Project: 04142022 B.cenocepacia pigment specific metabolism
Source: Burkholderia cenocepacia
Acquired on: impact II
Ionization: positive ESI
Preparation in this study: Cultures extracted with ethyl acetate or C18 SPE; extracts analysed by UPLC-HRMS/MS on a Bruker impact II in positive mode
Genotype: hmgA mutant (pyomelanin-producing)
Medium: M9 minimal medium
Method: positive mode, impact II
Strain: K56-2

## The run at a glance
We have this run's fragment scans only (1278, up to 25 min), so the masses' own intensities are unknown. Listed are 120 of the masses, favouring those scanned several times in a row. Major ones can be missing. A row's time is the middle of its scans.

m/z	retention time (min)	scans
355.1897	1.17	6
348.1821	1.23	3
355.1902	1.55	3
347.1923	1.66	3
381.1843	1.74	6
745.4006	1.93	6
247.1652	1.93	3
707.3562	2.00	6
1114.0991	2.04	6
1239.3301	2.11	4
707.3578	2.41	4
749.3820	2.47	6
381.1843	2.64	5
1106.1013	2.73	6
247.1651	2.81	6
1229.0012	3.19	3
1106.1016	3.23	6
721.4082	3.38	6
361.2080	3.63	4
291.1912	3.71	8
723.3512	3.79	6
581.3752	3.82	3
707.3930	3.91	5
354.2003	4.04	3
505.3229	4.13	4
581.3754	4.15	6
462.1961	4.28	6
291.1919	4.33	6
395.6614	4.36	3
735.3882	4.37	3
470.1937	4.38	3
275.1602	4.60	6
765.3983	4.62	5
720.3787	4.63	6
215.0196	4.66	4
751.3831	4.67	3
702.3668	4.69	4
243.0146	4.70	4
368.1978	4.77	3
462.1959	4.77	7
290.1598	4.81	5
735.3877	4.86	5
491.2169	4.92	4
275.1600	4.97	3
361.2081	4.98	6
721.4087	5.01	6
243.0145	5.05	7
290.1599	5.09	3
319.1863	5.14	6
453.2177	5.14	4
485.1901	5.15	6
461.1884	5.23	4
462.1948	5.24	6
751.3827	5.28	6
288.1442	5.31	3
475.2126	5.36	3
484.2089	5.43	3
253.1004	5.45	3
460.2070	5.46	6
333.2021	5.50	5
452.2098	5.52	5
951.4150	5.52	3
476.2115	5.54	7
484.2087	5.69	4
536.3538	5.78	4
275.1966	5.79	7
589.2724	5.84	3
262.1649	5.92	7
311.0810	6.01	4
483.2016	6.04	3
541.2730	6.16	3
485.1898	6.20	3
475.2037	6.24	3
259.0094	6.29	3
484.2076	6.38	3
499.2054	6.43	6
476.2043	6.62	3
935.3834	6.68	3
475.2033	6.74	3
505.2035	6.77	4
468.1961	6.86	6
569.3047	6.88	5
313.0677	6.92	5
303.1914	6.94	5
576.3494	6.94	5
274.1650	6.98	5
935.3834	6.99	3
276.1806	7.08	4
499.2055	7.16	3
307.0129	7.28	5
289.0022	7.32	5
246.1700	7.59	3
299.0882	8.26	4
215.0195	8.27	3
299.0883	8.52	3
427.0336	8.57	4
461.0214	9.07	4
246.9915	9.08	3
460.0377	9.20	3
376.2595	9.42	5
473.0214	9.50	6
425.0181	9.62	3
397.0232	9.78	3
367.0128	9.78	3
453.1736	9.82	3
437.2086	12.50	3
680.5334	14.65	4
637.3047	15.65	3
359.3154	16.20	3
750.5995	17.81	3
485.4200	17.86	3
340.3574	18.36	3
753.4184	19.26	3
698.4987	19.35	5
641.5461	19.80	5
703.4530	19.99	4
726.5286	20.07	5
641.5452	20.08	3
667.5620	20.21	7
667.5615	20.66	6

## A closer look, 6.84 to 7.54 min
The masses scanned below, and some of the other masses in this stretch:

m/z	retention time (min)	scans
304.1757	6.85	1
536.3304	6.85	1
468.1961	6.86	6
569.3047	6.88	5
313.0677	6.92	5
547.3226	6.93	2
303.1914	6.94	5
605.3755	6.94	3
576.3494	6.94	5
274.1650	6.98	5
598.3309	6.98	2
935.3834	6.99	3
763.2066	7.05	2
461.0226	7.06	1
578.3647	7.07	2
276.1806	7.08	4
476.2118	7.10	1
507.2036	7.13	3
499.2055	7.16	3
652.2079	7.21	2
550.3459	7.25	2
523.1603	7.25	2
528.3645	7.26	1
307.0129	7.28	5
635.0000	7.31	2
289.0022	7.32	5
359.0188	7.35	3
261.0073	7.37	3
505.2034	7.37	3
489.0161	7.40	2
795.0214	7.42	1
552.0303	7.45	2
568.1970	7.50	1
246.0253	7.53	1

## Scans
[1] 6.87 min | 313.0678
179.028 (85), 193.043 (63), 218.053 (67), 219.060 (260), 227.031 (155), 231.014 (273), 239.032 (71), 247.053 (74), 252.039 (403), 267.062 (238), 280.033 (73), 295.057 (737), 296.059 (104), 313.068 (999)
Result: Neutral losses: H2O to 295.057, CH2O2 to 267.062. Formula candidates: C13H17N2O3S2+, score 0.43.

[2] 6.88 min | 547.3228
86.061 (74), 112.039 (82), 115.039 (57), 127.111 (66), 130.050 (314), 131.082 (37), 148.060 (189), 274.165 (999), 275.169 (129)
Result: Best ion formula, uncertain: C26H47N2O10+. Confidence 0.83.
Peaks: m/z 274.165 C13H24NO5+; m/z 148.060 C5H10NO4+; m/z 130.050 C5H8NO3+; m/z 127.111 C8H15O+; m/z 115.039 C5H7O3+; m/z 112.039 C5H6NO2+; m/z 86.061 C4H8NO+

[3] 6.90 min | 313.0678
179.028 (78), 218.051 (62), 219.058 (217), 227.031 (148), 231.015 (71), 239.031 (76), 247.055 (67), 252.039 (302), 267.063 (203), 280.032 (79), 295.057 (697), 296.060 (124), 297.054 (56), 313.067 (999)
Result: Neutral losses: H2O to 295.057, CH2O2 to 267.063. Formula candidates: C13H17N2O3S2+, score 0.45.

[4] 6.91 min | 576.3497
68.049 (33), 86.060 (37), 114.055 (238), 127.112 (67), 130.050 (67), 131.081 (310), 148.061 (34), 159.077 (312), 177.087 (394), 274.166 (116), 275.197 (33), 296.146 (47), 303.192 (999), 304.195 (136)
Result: Small ions: 130.050 C5H8NO3+, 114.055 C5H8NO2+.

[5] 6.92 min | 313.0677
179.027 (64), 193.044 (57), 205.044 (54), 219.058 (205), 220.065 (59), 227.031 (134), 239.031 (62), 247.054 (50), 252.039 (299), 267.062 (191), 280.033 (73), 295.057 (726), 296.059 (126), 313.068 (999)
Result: Neutral losses: H2O to 295.057, CH2O2 to 267.062. Formula candidates: C13H17N2O3S2+, score 0.73. The first would be C13H16N2O3S2 as [M+H]+. Assuming C13H17N2O3S2+: fragments: 295.057 C13H15N2O2S2+, 267.062 C12H15N2OS2+, 247.054 C12H11N2O2S+, 239.031 C10H11N2OS2+, 227.031 C9H11N2OS2+, 219.058 C11H11N2OS+, 205.044 C10H9N2OS+, 193.044 C9H9N2OS+, 179.027 C8H7N2OS+.

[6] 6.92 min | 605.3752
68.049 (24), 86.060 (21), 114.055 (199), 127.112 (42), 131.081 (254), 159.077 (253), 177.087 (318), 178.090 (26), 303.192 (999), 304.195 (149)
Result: Best ion formula, uncertain: C28H53N4O10+. Confidence 0.73. Likely class: Carboxylic acids and derivatives.
Peaks: m/z 303.192 C14H27N2O5+; m/z 177.087 C6H13N2O4+; m/z 159.077 C6H11N2O3+; m/z 127.112 C8H15O+; m/z 114.055 C5H8NO2+

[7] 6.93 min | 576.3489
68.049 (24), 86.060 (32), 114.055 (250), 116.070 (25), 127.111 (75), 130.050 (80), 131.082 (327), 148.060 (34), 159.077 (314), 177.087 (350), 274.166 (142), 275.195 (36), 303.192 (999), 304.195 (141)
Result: Small ions: 130.050 C5H8NO3+, 114.055 C5H8NO2+.

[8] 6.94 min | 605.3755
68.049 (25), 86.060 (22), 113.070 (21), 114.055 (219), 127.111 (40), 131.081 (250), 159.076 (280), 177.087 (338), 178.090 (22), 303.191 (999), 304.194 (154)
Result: Best ion formula, uncertain: C28H53N4O10+. Confidence 0.73. Likely class: Carboxylic acids and derivatives.
Peaks: m/z 303.191 C14H27N2O5+; m/z 177.087 C6H13N2O4+; m/z 159.076 C6H11N2O3+; m/z 114.055 C5H8NO2+

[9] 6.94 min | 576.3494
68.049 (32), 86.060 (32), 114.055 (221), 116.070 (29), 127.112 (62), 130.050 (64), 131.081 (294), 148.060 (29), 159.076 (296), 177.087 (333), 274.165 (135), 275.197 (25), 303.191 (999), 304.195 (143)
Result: Small ions: 130.050 C5H8NO3+, 114.055 C5H8NO2+.

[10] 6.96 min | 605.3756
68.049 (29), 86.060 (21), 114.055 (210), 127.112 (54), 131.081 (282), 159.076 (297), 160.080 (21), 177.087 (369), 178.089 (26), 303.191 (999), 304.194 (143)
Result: Best ion formula, uncertain: C28H53N4O10+. Confidence 0.73. Likely class: Carboxylic acids and derivatives.
Peaks: m/z 303.191 C14H27N2O5+; m/z 177.087 C6H13N2O4+; m/z 159.076 C6H11N2O3+; m/z 127.112 C8H15O+; m/z 114.055 C5H8NO2+

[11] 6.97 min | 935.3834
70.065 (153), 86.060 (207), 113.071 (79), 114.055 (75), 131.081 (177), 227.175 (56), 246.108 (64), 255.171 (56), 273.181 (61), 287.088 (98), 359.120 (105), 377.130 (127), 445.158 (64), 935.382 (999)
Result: Small ions: 114.055 C5H8NO2+, 113.071 C5H9N2O+, 86.060 C4H8NO+, 70.065 C4H8N+. Often a marker: 70.065 (proline immonium); isomers are possible.

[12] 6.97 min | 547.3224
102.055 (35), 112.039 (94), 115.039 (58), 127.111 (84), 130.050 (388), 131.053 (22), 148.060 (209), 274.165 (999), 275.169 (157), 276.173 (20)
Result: Best ion formula, uncertain: C26H47N2O10+. Confidence 0.83.
Peaks: m/z 274.165 C13H24NO5+; m/z 148.060 C5H10NO4+; m/z 130.050 C5H8NO3+; m/z 127.111 C8H15O+; m/z 115.039 C5H7O3+; m/z 112.039 C5H6NO2+

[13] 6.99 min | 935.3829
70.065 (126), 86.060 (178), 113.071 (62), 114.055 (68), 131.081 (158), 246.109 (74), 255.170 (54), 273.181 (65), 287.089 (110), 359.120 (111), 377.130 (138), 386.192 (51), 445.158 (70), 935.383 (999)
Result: Small ions: 114.055 C5H8NO2+, 113.071 C5H9N2O+, 86.060 C4H8NO+, 70.065 C4H8N+. Often a marker: 70.065 (proline immonium); isomers are possible.

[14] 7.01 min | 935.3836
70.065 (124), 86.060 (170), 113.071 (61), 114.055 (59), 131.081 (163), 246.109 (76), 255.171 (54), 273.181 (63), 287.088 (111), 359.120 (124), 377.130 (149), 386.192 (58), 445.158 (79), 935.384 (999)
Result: Small ions: 114.055 C5H8NO2+, 113.071 C5H9N2O+, 86.060 C4H8NO+, 70.065 C4H8N+. Often a marker: 70.065 (proline immonium); isomers are possible.

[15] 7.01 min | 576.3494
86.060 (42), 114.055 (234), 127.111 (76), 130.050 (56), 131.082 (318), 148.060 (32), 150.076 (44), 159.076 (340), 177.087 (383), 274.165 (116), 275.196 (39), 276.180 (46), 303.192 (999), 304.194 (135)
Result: Small ions: 130.050 C5H8NO3+, 114.055 C5H8NO2+.

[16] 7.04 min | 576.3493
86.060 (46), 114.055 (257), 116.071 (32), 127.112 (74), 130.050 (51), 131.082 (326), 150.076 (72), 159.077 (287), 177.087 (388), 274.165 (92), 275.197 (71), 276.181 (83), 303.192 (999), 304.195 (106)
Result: Small ions: 130.050 C5H8NO3+, 114.055 C5H8NO2+.

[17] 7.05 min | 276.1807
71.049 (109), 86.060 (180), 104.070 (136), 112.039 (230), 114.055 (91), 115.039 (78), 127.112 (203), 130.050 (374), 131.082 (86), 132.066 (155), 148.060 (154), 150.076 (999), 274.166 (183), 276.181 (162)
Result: Best ion formula, uncertain: C13H26NO5+. Confidence 0.82.
Peaks: m/z 276.181 C13H26NO5+ precursor; m/z 150.076 C5H12NO4+; m/z 148.060 C5H10NO4+; m/z 132.066 C5H10NO3+; m/z 130.050 C5H8NO3+; m/z 127.112 C8H15O+; m/z 115.039 C5H7O3+; m/z 114.055 C5H8NO2+; m/z 112.039 C5H6NO2+; m/z 104.070 C4H10NO2+; m/z 86.060 C4H8NO+; m/z 71.049 C4H7O+

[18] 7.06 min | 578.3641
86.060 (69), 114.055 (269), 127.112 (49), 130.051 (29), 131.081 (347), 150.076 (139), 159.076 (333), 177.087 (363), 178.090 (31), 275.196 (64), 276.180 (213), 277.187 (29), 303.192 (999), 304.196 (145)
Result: Small ions: 114.055 C5H8NO2+, 86.060 C4H8NO+.

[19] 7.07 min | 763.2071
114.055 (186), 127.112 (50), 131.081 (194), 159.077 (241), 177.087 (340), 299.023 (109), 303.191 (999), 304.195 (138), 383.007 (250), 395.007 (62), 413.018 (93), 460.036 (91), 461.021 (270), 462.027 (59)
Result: Small ions: 127.112 C8H15O+, 114.055 C5H8NO2+.

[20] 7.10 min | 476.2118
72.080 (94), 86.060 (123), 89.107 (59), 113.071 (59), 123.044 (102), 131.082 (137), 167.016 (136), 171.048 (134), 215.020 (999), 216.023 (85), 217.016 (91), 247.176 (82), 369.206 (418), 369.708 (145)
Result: Small ions: 113.071 C5H9N2O+, 89.107 C4H13N2+, 86.060 C4H8NO+, 72.080 C4H10N+.

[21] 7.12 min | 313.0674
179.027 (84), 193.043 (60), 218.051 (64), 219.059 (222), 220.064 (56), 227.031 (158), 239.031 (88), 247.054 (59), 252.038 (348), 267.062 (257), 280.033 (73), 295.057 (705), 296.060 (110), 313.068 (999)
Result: Neutral losses: H2O to 295.057, CH2O2 to 267.062.

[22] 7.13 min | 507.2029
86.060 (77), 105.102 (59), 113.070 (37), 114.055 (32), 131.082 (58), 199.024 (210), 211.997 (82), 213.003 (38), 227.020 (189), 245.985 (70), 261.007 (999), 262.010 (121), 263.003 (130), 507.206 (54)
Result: Small ions: 105.102 C4H13N2O+, 86.060 C4H8NO+.

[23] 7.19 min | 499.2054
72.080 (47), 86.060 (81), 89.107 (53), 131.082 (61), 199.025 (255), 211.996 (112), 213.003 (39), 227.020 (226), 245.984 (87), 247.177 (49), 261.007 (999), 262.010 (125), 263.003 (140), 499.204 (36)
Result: Small ions: 89.107 C4H13N2+, 86.060 C4H8NO+.

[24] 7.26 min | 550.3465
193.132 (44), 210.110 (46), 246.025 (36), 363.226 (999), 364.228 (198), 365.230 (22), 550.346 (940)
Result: Best ion formula, uncertain: C27H49N3NaO7+. Confidence 0.67.

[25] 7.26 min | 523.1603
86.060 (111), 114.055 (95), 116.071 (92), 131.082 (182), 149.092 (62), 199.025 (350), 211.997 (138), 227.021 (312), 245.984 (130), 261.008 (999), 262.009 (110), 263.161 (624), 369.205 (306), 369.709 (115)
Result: Small ions: 116.071 C5H10NO2+, 114.055 C5H8NO2+, 86.060 C4H8NO+.

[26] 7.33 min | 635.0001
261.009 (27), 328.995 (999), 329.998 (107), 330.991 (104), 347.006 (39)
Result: Formula candidates: C21H15O23+, score 0.22.

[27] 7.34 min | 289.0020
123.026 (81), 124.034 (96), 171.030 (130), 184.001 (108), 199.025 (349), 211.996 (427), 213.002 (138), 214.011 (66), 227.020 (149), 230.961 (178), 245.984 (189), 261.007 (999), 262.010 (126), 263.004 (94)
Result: C11H13O3S3+; most likely C11H12O3S3 as [M+H]+. No structure assigned. Confidence 0.84.
Peaks: m/z 261.007 C10H13O2S3+; m/z 230.961 C8H7O2S3+; m/z 227.020 C10H11O2S2+; m/z 199.025 C9H11OS2+; m/z 171.030 C8H11S2+; m/z 123.026 C7H7S+
Chance of each structure for C11H14O4S3 [M+H-H2O]+: CSc1c(O)c(SC)c(SC)c(O)c1CC(=O)O 0.11; not listed 0.89

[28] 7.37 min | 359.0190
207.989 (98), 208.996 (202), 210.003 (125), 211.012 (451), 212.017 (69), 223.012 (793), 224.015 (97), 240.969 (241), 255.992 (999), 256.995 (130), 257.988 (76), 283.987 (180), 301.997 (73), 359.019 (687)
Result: C13H15N2O4S3+; most likely C13H14N2O4S3 as [M+H]+. No structure assigned. Confidence 0.82. Likely class: Carboxylic acids and derivatives.
Peaks: m/z 359.019 C13H15N2O4S3+ precursor; m/z 301.997 C11H12NO3S3+; m/z 283.987 C11H10NO2S3+; m/z 257.988 C9H8NO4S2+; m/z 255.992 C10H10NOS3+; m/z 210.003 C9H8NOS2+; m/z 207.989 C9H6NOS2+

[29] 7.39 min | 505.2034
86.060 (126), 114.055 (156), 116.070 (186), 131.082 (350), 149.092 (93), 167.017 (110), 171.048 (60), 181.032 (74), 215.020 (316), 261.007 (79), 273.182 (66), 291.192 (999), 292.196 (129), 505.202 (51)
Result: Small ions: 116.070 C5H10NO2+, 114.055 C5H8NO2+, 86.060 C4H8NO+.

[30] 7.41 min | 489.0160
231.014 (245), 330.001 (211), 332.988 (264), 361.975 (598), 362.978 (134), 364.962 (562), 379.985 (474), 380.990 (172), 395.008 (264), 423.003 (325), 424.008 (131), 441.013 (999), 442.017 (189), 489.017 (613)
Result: Neutral losses: CH4S to 441.013.

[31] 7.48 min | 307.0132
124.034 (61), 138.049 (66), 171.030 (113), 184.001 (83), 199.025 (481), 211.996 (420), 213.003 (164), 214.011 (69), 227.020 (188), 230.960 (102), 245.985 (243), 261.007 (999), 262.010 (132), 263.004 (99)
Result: Level 2: C11H14O4S3 | [M+H]+ | CSc1c(O)c(SC)c(SC)c(O)c1CC(=O)O.
Peaks: m/z 261.007 C10H13O2S3+; m/z 230.960 C8H7O2S3+; m/z 227.020 C10H11O2S2+; m/z 213.003 C9H9O2S2+; m/z 199.025 C9H11OS2+; m/z 171.030 C8H11S2+

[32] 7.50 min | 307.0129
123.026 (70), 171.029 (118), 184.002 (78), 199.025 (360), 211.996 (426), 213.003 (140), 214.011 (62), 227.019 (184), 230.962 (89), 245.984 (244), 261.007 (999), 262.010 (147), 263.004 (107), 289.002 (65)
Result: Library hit: O=C(O)Cc1c(O)c(SC)c(SC)c(O)c1SC; C11H14O4S3; [M+H]+.
Peaks: m/z 289.002 C11H13O3S3+; m/z 261.007 C10H13O2S3+; m/z 227.019 C10H11O2S2+; m/z 213.003 C9H9O2S2+; m/z 199.025 C9H11OS2+; m/z 171.029 C8H11S2+

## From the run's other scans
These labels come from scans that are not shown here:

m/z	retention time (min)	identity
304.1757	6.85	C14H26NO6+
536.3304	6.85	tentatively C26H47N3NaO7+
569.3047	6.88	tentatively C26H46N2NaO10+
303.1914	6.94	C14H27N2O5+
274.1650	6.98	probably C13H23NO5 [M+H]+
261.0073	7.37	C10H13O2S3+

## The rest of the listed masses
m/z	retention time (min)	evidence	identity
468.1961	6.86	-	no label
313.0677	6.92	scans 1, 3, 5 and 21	no label
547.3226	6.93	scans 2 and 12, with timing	probably [2M+H]+ of the molecule that gives 274.1650 (C13H23NO5)
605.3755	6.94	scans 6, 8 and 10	tentatively C28H53N4O10+
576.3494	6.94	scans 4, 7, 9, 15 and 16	no label
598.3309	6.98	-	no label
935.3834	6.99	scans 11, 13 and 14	no label
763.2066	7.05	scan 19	no label
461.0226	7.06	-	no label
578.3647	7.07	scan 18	no label
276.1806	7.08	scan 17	tentatively C13H26NO5+
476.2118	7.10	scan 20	no label
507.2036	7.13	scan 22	no label
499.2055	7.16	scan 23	no label
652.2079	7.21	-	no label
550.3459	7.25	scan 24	tentatively C27H49N3NaO7+
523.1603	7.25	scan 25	no label
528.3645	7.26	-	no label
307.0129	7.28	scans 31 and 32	putatively CSc1c(O)c(SC)c(SC)c(O)c1CC(=O)O, C11H14O4S3 [M+H]+
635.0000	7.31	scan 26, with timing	probably [2M+Na]+ of the molecule that gives 307.0129 (putatively CSc1c(O)c(SC)c(SC)c(O)c1CC(=O)O)
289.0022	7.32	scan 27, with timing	probably [M+H-H2O]+ of the molecule that gives 307.0129 (putatively CSc1c(O)c(SC)c(SC)c(O)c1CC(=O)O)
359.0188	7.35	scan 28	probably C13H14N2O4S3 [M+H]+
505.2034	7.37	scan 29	no label
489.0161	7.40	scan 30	no label
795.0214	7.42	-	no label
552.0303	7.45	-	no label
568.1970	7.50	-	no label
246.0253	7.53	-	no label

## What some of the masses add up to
- At 6.98 min, 2 masses probably come from one molecule, C13H23NO5: 274.1650 [M+H]+ and 547.3226 [2M+H]+.
- At 7.28 min, 3 masses probably come from one molecule, putatively CSc1c(O)c(SC)c(SC)c(O)c1CC(=O)O (C11H14O4S3): 307.0129 [M+H]+, 289.0022 [M+H-H2O]+ and 635.0000 [2M+Na]+.